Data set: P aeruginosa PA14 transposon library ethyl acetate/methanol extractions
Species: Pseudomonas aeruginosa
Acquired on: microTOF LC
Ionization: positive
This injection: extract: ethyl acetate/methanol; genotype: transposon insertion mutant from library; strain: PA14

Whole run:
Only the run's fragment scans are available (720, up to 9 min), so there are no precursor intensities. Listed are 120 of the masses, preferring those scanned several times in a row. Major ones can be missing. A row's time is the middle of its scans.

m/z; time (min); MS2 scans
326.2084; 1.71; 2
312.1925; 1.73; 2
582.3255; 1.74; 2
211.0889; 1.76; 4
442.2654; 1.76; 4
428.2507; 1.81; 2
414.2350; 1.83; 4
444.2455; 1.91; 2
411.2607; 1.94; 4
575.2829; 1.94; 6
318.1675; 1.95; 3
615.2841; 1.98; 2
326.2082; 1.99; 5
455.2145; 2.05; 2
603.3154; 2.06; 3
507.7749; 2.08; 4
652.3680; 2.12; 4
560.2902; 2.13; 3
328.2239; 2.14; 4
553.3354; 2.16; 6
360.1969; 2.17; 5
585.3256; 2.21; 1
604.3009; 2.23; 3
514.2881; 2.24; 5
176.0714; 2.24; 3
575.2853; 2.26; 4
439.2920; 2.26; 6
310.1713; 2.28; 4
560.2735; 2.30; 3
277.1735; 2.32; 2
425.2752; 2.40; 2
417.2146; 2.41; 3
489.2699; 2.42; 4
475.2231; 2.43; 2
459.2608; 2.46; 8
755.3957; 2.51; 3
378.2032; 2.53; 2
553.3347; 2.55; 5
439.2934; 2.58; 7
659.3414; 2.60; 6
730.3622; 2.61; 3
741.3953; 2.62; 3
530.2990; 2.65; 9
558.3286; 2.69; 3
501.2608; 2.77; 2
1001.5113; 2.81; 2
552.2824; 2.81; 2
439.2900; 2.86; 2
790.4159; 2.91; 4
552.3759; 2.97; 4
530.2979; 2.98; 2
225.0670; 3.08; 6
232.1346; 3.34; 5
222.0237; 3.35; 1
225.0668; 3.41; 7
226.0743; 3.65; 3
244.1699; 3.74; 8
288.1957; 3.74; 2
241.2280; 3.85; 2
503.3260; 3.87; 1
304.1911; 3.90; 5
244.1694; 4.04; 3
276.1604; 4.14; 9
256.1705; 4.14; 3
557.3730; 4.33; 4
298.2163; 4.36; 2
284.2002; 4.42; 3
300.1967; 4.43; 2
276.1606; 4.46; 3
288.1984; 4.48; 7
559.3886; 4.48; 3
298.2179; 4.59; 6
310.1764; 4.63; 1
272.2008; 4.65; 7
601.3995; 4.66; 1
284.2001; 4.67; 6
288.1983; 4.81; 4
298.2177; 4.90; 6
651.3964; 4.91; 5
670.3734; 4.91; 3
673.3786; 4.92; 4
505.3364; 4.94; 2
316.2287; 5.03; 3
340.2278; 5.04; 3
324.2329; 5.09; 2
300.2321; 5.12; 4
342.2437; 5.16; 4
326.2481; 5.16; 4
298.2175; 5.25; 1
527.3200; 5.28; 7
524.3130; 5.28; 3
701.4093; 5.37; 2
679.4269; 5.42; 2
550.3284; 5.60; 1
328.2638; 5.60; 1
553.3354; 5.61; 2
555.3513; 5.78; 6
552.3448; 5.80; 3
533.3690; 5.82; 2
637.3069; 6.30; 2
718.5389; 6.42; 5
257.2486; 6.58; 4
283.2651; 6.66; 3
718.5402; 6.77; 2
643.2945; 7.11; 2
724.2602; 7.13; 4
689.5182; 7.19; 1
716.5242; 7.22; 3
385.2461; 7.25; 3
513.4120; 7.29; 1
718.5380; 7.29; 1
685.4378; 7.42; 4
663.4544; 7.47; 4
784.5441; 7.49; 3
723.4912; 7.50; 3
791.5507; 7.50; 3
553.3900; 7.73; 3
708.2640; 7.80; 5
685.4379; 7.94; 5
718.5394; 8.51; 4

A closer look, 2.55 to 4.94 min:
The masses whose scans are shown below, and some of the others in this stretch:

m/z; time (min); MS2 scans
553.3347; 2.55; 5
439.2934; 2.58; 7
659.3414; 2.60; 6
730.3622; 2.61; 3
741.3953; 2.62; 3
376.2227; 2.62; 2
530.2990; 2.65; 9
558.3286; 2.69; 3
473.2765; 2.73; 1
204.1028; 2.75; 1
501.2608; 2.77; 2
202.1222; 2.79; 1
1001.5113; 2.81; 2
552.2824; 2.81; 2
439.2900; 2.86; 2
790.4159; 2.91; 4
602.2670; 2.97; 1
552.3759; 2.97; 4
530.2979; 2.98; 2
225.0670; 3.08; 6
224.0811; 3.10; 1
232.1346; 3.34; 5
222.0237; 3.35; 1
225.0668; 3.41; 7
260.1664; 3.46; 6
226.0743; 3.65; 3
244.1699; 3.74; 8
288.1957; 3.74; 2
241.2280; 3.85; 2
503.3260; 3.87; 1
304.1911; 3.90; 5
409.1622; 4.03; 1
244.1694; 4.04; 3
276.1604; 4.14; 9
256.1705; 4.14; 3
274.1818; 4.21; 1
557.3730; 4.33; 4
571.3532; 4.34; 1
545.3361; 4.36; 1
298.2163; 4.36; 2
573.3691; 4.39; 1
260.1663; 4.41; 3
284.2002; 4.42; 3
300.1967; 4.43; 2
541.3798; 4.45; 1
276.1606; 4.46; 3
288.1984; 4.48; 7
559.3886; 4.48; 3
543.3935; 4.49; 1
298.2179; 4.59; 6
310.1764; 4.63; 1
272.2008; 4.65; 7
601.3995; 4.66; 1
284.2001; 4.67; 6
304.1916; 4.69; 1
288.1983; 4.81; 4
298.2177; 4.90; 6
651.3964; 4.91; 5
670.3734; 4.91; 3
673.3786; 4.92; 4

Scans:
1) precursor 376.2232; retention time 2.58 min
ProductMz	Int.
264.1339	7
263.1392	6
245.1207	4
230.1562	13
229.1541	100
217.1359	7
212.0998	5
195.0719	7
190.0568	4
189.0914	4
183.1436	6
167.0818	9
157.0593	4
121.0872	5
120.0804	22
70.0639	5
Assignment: Assigned ions: 229.1541 C11H21N2O3+, 167.0818 C8H11N2O2+, 120.0804 C8H10N+. Tentative composition C20H30N3O4+. Estimated probability 0.58.
Ranked candidates for C20H29N3O4 [M+H]+: Phe-Pro-Ile, CCC(C)C(NC(=O)C1CCCN1C(=O)C(N)Cc1ccccc1)C(=O)O 0.31; CC(C)C(NC(=O)C1CCN(C(=O)C(N)Cc2ccccc2)CC1)C(=O)O 0.12; not listed 0.57

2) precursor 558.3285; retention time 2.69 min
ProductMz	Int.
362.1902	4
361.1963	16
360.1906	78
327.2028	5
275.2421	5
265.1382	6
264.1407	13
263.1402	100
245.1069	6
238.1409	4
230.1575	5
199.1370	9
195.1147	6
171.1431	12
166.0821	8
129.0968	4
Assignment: Likely formula C29H43N5O6 ([M+H]+, ion C29H44N5O6+). A better scan would help confirm this. Estimated probability 0.85.

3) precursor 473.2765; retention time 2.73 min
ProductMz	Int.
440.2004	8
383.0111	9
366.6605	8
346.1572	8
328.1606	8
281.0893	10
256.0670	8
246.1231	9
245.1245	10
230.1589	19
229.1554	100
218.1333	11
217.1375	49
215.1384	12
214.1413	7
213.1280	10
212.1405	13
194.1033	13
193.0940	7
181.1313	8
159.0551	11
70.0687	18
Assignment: Likely formula C25H36N4O5 ([M+H]+, ion C25H37N4O5+). Estimated probability 0.89. Class: Polypeptides. A better scan would help confirm this.
Ranked candidates for C25H36N4O5 [M+H]+: CCC(C)C(NC(=O)C1CCCN1C(=O)C(Cc1ccccc1)NC(=O)C1CCCN1)C(=O)O (in silico) 0.15; CC(C)CC(NC(=O)C1CCCN1C(=O)C(Cc1ccccc1)NC(=O)C1CCCN1)C(=O)O (in silico) 0.03; not listed 0.82

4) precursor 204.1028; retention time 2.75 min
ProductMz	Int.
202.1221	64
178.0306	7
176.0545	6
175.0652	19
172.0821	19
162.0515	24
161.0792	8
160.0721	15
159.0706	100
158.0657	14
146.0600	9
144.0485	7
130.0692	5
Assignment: Ion formula C12H14NO2+; adduct and structure open. A better scan would help confirm this. Some main peaks are unassigned, so the spectrum may be mixed.

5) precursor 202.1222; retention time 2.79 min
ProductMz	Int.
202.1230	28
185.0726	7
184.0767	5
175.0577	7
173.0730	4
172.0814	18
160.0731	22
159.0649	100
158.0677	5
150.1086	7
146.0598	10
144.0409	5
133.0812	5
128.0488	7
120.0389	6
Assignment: Tentative composition C13H16NO+. A better scan would help confirm this. Some main peaks are unassigned, so the spectrum may be mixed.

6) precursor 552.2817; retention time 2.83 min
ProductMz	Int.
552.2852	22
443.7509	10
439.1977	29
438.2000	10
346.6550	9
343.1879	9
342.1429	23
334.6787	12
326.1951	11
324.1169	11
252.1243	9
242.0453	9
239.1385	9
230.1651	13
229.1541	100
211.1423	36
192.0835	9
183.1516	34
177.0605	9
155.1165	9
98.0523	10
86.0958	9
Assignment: Tentatively CCC(C)C(NC(=O)C1CCCN1C(=O)CNC(=O)C1CCCN1C(=O)C(N)Cc1ccccc1)C(=O)O or a related isomer (C27H39N5O6, [M+Na]+). Estimated probability 0.51. Class: Polypeptides. This ion alone may not settle the call.

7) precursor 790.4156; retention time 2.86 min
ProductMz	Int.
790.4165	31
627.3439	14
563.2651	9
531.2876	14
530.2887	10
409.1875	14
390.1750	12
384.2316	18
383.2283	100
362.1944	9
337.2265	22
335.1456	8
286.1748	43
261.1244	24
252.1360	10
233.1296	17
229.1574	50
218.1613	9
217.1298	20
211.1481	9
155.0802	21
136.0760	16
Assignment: Assigned product ions: 229.1574 C16H21O+, 217.1298 C8H17N4O3+. Tentatively CCC(C)C(NC(=O)C1CCCN1C(=O)CNC(=O)C1CCCN1C(=O)C(Cc1ccccc1)NC(=O)C1CCCN1C(=O)C(N)Cc1ccc(O)cc1)C(=O)O or a related isomer (C41H55N7O9, [M+H]+). Estimated probability 0.65.

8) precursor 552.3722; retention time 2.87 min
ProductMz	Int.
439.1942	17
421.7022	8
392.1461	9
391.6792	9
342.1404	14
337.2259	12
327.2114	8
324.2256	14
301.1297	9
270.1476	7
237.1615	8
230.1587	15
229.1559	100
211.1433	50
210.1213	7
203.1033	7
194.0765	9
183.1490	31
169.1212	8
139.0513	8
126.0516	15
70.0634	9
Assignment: Fragment formulas: 342.1404 C13H20N5O6+, 337.2259 C17H29N4O3+, 301.1297 C15H17N4O3+, 211.1433 C11H19N2O2+, 194.0765 C5H12N3O5+, 183.1490 C10H19N2O+. Tentative composition C28H50N5O6+. Estimated probability 0.58.
Ranked candidates for C28H49N5O6 [M+H]+: CCC(C)C(N)C(=O)N1CCCC1C(=O)NC(C(=O)N1CCCC1C(=O)NC(C(=O)O)C(C)CC)C(C)CC (in silico) 0.20; not listed 0.80

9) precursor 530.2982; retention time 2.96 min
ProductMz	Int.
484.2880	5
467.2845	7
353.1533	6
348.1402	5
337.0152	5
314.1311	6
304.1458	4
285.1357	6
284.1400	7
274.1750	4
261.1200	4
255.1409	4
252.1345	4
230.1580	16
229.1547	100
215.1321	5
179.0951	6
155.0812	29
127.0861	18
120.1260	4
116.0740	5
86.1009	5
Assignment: Tentatively CCC(C)C(NC(=O)C1CCCN1C(=O)CNC(=O)C1CCCN1C(=O)C(N)Cc1ccccc1)C(=O)O or a related isomer (C27H39N5O6, [M+H]+). Estimated probability 0.51. Class: Polypeptides. A better scan would help confirm this.
Ranked candidates for C27H39N5O6 [M+H]+: CCC(C)C(NC(=O)C1CCCN1C(=O)CNC(=O)C1CCCN1C(=O)C(N)Cc1ccccc1)C(=O)O 0.29; CC(C)CC(NC(=O)C1CCCN1C(=O)CNC(=O)C1CCCN1C(=O)C(N)Cc1ccccc1)C(=O)O (in silico) 0.07; CCC(C)C(NC(=O)C1CCCN1C(=O)C(Cc1ccccc1)NC(=O)C1CCCN1C(=O)CN)C(=O)O 0.03; not listed 0.61

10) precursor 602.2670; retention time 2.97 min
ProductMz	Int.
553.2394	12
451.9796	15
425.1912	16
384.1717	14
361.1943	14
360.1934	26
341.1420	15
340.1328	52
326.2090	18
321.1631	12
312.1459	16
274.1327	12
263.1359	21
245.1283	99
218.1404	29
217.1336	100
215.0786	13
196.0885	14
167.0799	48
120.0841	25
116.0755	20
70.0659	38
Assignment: Likely formula C29H39N5O7S ([M+H]+, ion C29H40N5O7S+). A better scan would help confirm this. Estimated probability 0.86.
Ranked candidates for C29H39N5O7S [M+H]+: CSCCC(NC(=O)C1CCC(=O)N1)C(=O)N1CCCC1C(=O)NC(Cc1ccccc1)C(=O)N1CCCC1C(=O)O (in silico) 0.18; not listed 0.82

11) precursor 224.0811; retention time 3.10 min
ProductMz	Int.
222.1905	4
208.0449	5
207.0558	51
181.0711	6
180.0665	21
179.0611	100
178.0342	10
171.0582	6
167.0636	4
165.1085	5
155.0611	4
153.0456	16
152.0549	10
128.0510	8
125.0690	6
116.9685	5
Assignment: Peaks explained: 207.0558 C13H7N2O+, 179.0611 C12H7N2+, 155.0611 C10H7N2+, 128.0510 C9H6N+. [M+H]+ of C13H9N3O, probably phenazine-1-carboxamide, NC(=O)c1cccc2nc3ccccc3nc12. Estimated probability 0.74. Class: Diazanaphthalenes.
Ranked candidates for C13H9N3O [M+H]+: phenazine-1-carboxamide, NC(=O)c1cccc2nc3ccccc3nc12 0.74; not listed 0.26

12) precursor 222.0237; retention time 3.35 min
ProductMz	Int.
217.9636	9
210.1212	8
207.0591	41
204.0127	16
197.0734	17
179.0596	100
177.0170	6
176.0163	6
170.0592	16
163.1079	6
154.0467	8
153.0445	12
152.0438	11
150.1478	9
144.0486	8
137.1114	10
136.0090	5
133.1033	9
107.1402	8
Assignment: Likely calcium adduct ion: CaC9H12NOS+. Estimated probability 0.74.

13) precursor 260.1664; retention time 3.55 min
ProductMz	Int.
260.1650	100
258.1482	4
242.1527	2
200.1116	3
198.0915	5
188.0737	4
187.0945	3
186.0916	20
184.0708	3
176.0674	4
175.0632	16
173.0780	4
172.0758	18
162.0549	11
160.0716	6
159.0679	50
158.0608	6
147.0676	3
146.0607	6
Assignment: Likely calcium adduct ion: CaC15H26N+. Estimated probability 0.70.

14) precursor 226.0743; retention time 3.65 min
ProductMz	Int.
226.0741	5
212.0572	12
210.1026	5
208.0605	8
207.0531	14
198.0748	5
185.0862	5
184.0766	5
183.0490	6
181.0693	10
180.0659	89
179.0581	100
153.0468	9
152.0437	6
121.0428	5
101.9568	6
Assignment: Likely calcium adduct ion: CaC6H18O6+. Estimated probability 0.83.

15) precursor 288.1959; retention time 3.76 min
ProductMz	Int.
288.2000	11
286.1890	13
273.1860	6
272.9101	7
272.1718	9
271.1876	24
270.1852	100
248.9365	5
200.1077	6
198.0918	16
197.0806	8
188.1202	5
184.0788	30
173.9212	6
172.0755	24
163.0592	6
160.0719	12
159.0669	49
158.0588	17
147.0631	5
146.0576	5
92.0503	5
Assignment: Tentative composition C18H26NO2+. A better scan would help confirm this. Estimated probability 0.71.

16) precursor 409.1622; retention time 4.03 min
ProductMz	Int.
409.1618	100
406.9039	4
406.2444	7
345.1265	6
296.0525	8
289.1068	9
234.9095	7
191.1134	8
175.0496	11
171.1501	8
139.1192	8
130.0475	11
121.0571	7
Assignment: Tentative composition C22H26NaO6+. A better scan would help confirm this.

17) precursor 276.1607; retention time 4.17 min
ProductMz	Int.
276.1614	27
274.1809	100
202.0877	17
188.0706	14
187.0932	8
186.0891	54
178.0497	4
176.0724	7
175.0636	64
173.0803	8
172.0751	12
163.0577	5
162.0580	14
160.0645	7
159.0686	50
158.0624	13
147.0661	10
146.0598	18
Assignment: Tentative composition C16H22NO3+. A better scan would help confirm this. Estimated probability 0.62.
Ranked candidates: 2-heptyl-1,3-dihydroxyquinolin-4-one, CCCCCCCc1c(O)c(=O)c2ccccc2n1O as [M+H]+ 0.08; 1-hydroxy-2-(7-hydroxyheptyl)quinolin-1-ium-4-ol, OCCCCCCCc1cc(O)c2ccccc2[n+]1O as [M+H]+ 0.06; 3-hydroxy-2-(7-hydroxyheptyl)-1H-quinolin-4-one, OCCCCCCCc1nc2ccccc2c(O)c1O as [M+H]+ (in silico) 0.06; not listed 0.80

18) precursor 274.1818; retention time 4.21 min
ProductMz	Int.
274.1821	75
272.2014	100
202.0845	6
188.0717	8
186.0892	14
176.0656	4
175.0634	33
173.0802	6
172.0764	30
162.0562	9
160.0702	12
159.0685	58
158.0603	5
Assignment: Fragments: 202.0845 C12H12NO2+, 188.0717 C11H10NO2+, 186.0892 C12H12NO+, 172.0764 C11H10NO+, 162.0562 C9H8NO2+, 158.0603 C10H8NO+. Likely formula C17H23NO2 ([M+H]+, ion C17H24NO2+). Estimated probability 0.96. Class: Quinolines and derivatives.
Ranked candidates for C17H23NO2 [M+H]+: 1-hydroxy-2-octylquinolin-4-one, CCCCCCCCc1cc(=O)c2ccccc2n1O 0.11; 3-hydroxy-2-octyl-1H-quinolin-4-one, CCCCCCCCc1nc2ccccc2c(O)c1O (in silico) 0.11; 2-heptyl-1-methoxy-4(1H)-quinolinone, CCCCCCCc1cc(=O)c2ccccc2n1OC 0.07; CCCCCCCc1[nH]c2ccccc2c(=O)c1OC (in silico) 0.03; not listed 0.68

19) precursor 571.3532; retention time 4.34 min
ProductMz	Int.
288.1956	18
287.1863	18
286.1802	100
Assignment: Tentative composition C36H47N2O4+. This ion alone may not settle the call. Estimated probability 0.64.

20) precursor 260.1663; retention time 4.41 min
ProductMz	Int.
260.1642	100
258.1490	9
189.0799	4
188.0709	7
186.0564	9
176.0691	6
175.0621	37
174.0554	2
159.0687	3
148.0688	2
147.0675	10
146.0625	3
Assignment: Fragment formulas: 188.0709 C11H10NO2+, 176.0691 C10H10NO2+, 174.0554 C10H8NO2+. [M+H]+ of C16H21NO2; best candidate, uncertain: 2-heptyl-3-hydroxy-4(1H)-Quinolone, CCCCCCCc1nc2ccccc2c(O)c1O. Estimated probability 0.53.
Ranked candidates for C16H21NO2 [M+H]+: 2-heptyl-3-hydroxy-4(1H)-Quinolone, CCCCCCCc1nc2ccccc2c(O)c1O 0.53; not listed 0.47

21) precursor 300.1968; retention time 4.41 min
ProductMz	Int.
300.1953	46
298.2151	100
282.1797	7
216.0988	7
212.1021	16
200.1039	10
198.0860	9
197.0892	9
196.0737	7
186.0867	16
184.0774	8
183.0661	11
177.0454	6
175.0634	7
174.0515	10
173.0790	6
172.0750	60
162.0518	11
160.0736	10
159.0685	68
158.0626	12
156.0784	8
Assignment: Ion formula C19H26NO2+; adduct and structure open. A better scan would help confirm this.

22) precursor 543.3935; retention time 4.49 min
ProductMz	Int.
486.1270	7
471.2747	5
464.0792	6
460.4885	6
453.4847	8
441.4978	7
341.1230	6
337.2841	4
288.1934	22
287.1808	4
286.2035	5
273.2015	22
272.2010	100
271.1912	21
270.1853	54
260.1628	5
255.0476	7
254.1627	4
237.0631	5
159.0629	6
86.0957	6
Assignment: Tentative composition C36H51N2O2+. Estimated probability 0.82.

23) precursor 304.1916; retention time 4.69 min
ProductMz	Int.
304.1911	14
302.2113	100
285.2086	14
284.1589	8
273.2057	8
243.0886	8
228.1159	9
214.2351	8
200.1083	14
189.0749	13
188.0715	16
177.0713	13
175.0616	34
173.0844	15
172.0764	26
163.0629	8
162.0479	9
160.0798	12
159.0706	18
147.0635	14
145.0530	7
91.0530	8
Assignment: Tentative composition C18H26NO3+. A better scan would help confirm this. Some main peaks are unassigned, so the spectrum may be mixed.

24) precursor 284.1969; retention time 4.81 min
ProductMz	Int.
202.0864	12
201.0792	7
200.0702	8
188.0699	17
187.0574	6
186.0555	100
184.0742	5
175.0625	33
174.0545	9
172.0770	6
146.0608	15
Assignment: Likely calcium adduct ion: CaC13H30N3O+. Estimated probability 0.91.

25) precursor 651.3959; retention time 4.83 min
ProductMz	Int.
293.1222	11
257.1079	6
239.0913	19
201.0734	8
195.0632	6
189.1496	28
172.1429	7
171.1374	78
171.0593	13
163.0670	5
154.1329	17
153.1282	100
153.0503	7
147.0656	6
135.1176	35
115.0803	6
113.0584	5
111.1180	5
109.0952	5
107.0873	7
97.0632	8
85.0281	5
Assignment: Fragments: 171.1374 C10H19O2+, 153.1282 C10H17O+. Tentatively Rha-Rha-C10-C10, CCCCCCCC(CC(=O)O)OC(=O)CC(CCCCCCC)OC1OC(C)C(O)C(O)C1OC1OC(C)C(O)C(O)C1O or a related isomer (C32H58O13, [M+H]+). Estimated probability 0.59. Class: Fatty Acyls.

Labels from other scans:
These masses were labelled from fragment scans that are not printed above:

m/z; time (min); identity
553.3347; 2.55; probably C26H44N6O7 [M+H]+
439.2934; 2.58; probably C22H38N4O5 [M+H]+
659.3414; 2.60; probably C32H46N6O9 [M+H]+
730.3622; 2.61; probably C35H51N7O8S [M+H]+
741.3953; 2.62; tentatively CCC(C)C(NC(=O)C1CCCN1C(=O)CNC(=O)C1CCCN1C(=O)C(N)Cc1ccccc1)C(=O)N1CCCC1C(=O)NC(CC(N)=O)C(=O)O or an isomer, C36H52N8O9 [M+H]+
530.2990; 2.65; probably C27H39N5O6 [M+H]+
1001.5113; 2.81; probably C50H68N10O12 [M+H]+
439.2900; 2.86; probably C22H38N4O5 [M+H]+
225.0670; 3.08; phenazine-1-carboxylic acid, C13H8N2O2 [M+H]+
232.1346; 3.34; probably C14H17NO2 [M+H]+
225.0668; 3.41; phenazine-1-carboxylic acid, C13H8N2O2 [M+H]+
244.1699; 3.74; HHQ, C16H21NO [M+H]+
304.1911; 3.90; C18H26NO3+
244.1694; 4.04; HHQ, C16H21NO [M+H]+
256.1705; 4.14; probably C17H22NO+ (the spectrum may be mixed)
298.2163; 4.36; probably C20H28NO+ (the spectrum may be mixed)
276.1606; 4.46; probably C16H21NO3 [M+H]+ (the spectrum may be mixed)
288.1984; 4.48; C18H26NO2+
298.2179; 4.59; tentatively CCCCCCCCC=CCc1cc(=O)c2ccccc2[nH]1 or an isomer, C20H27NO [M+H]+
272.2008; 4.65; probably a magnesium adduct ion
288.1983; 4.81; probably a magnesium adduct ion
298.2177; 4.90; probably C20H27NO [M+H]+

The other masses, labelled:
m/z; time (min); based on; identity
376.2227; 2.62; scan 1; tentatively C20H30N3O4+
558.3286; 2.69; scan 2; probably C29H43N5O6 [M+H]+
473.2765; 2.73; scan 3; probably C25H36N4O5 [M+H]+
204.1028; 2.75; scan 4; probably C12H14NO2+ (the spectrum may be mixed)
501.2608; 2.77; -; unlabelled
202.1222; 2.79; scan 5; tentatively C13H16NO+ (the spectrum may be mixed)
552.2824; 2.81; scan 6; tentatively CCC(C)C(NC(=O)C1CCCN1C(=O)CNC(=O)C1CCCN1C(=O)C(N)Cc1ccccc1)C(=O)O or an isomer, C27H39N5O6 [M+Na]+
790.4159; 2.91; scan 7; tentatively CCC(C)C(NC(=O)C1CCCN1C(=O)CNC(=O)C1CCCN1C(=O)C(Cc1ccccc1)NC(=O)C1CCCN1C(=O)C(N)Cc1ccc(O)cc1)C(=O)O or an isomer, C41H55N7O9 [M+H]+
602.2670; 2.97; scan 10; probably C29H39N5O7S [M+H]+
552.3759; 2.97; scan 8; tentatively C28H50N5O6+
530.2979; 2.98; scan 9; tentatively CCC(C)C(NC(=O)C1CCCN1C(=O)CNC(=O)C1CCCN1C(=O)C(N)Cc1ccccc1)C(=O)O or an isomer, C27H39N5O6 [M+H]+
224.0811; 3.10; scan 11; likely phenazine-1-carboxamide, C13H9N3O [M+H]+
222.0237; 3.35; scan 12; probably a calcium adduct ion
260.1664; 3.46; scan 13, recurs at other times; probably a calcium adduct ion (perhaps background, or a peak's tail)
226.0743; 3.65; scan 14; probably a calcium adduct ion
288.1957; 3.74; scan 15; tentatively C18H26NO2+
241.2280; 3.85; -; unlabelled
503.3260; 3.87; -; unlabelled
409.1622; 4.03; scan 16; tentatively C22H26NaO6+
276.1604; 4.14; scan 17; tentatively C16H22NO3+
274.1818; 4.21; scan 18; probably C17H23NO2 [M+H]+
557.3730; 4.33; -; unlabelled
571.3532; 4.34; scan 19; tentatively C36H47N2O4+
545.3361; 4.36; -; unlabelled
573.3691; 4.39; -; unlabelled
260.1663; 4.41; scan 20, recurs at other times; tentatively 2-heptyl-3-hydroxy-4(1H)-Quinolone, C16H21NO2 [M+H]+ (perhaps background, or a peak's tail)
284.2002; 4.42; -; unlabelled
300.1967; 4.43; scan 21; probably C19H26NO2+
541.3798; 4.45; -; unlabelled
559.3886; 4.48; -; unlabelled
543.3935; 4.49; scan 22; tentatively C36H51N2O2+
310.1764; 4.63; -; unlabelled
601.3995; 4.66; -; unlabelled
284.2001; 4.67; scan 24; probably a calcium adduct ion
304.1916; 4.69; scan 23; tentatively C18H26NO3+ (the spectrum may be mixed)
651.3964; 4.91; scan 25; tentatively Rha-Rha-C10-C10 or an isomer, C32H58O13 [M+H]+
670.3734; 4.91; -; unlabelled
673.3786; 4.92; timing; probably [M+Na]+ of the molecule that gives 651.3964 (tentatively Rha-Rha-C10-C10 or an isomer)

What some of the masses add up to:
- At 4.91 min, 2 masses probably come from one molecule, tentatively Rha-Rha-C10-C10 or an isomer (C32H58O13): 651.3964 [M+H]+ and 673.3786 [M+Na]+.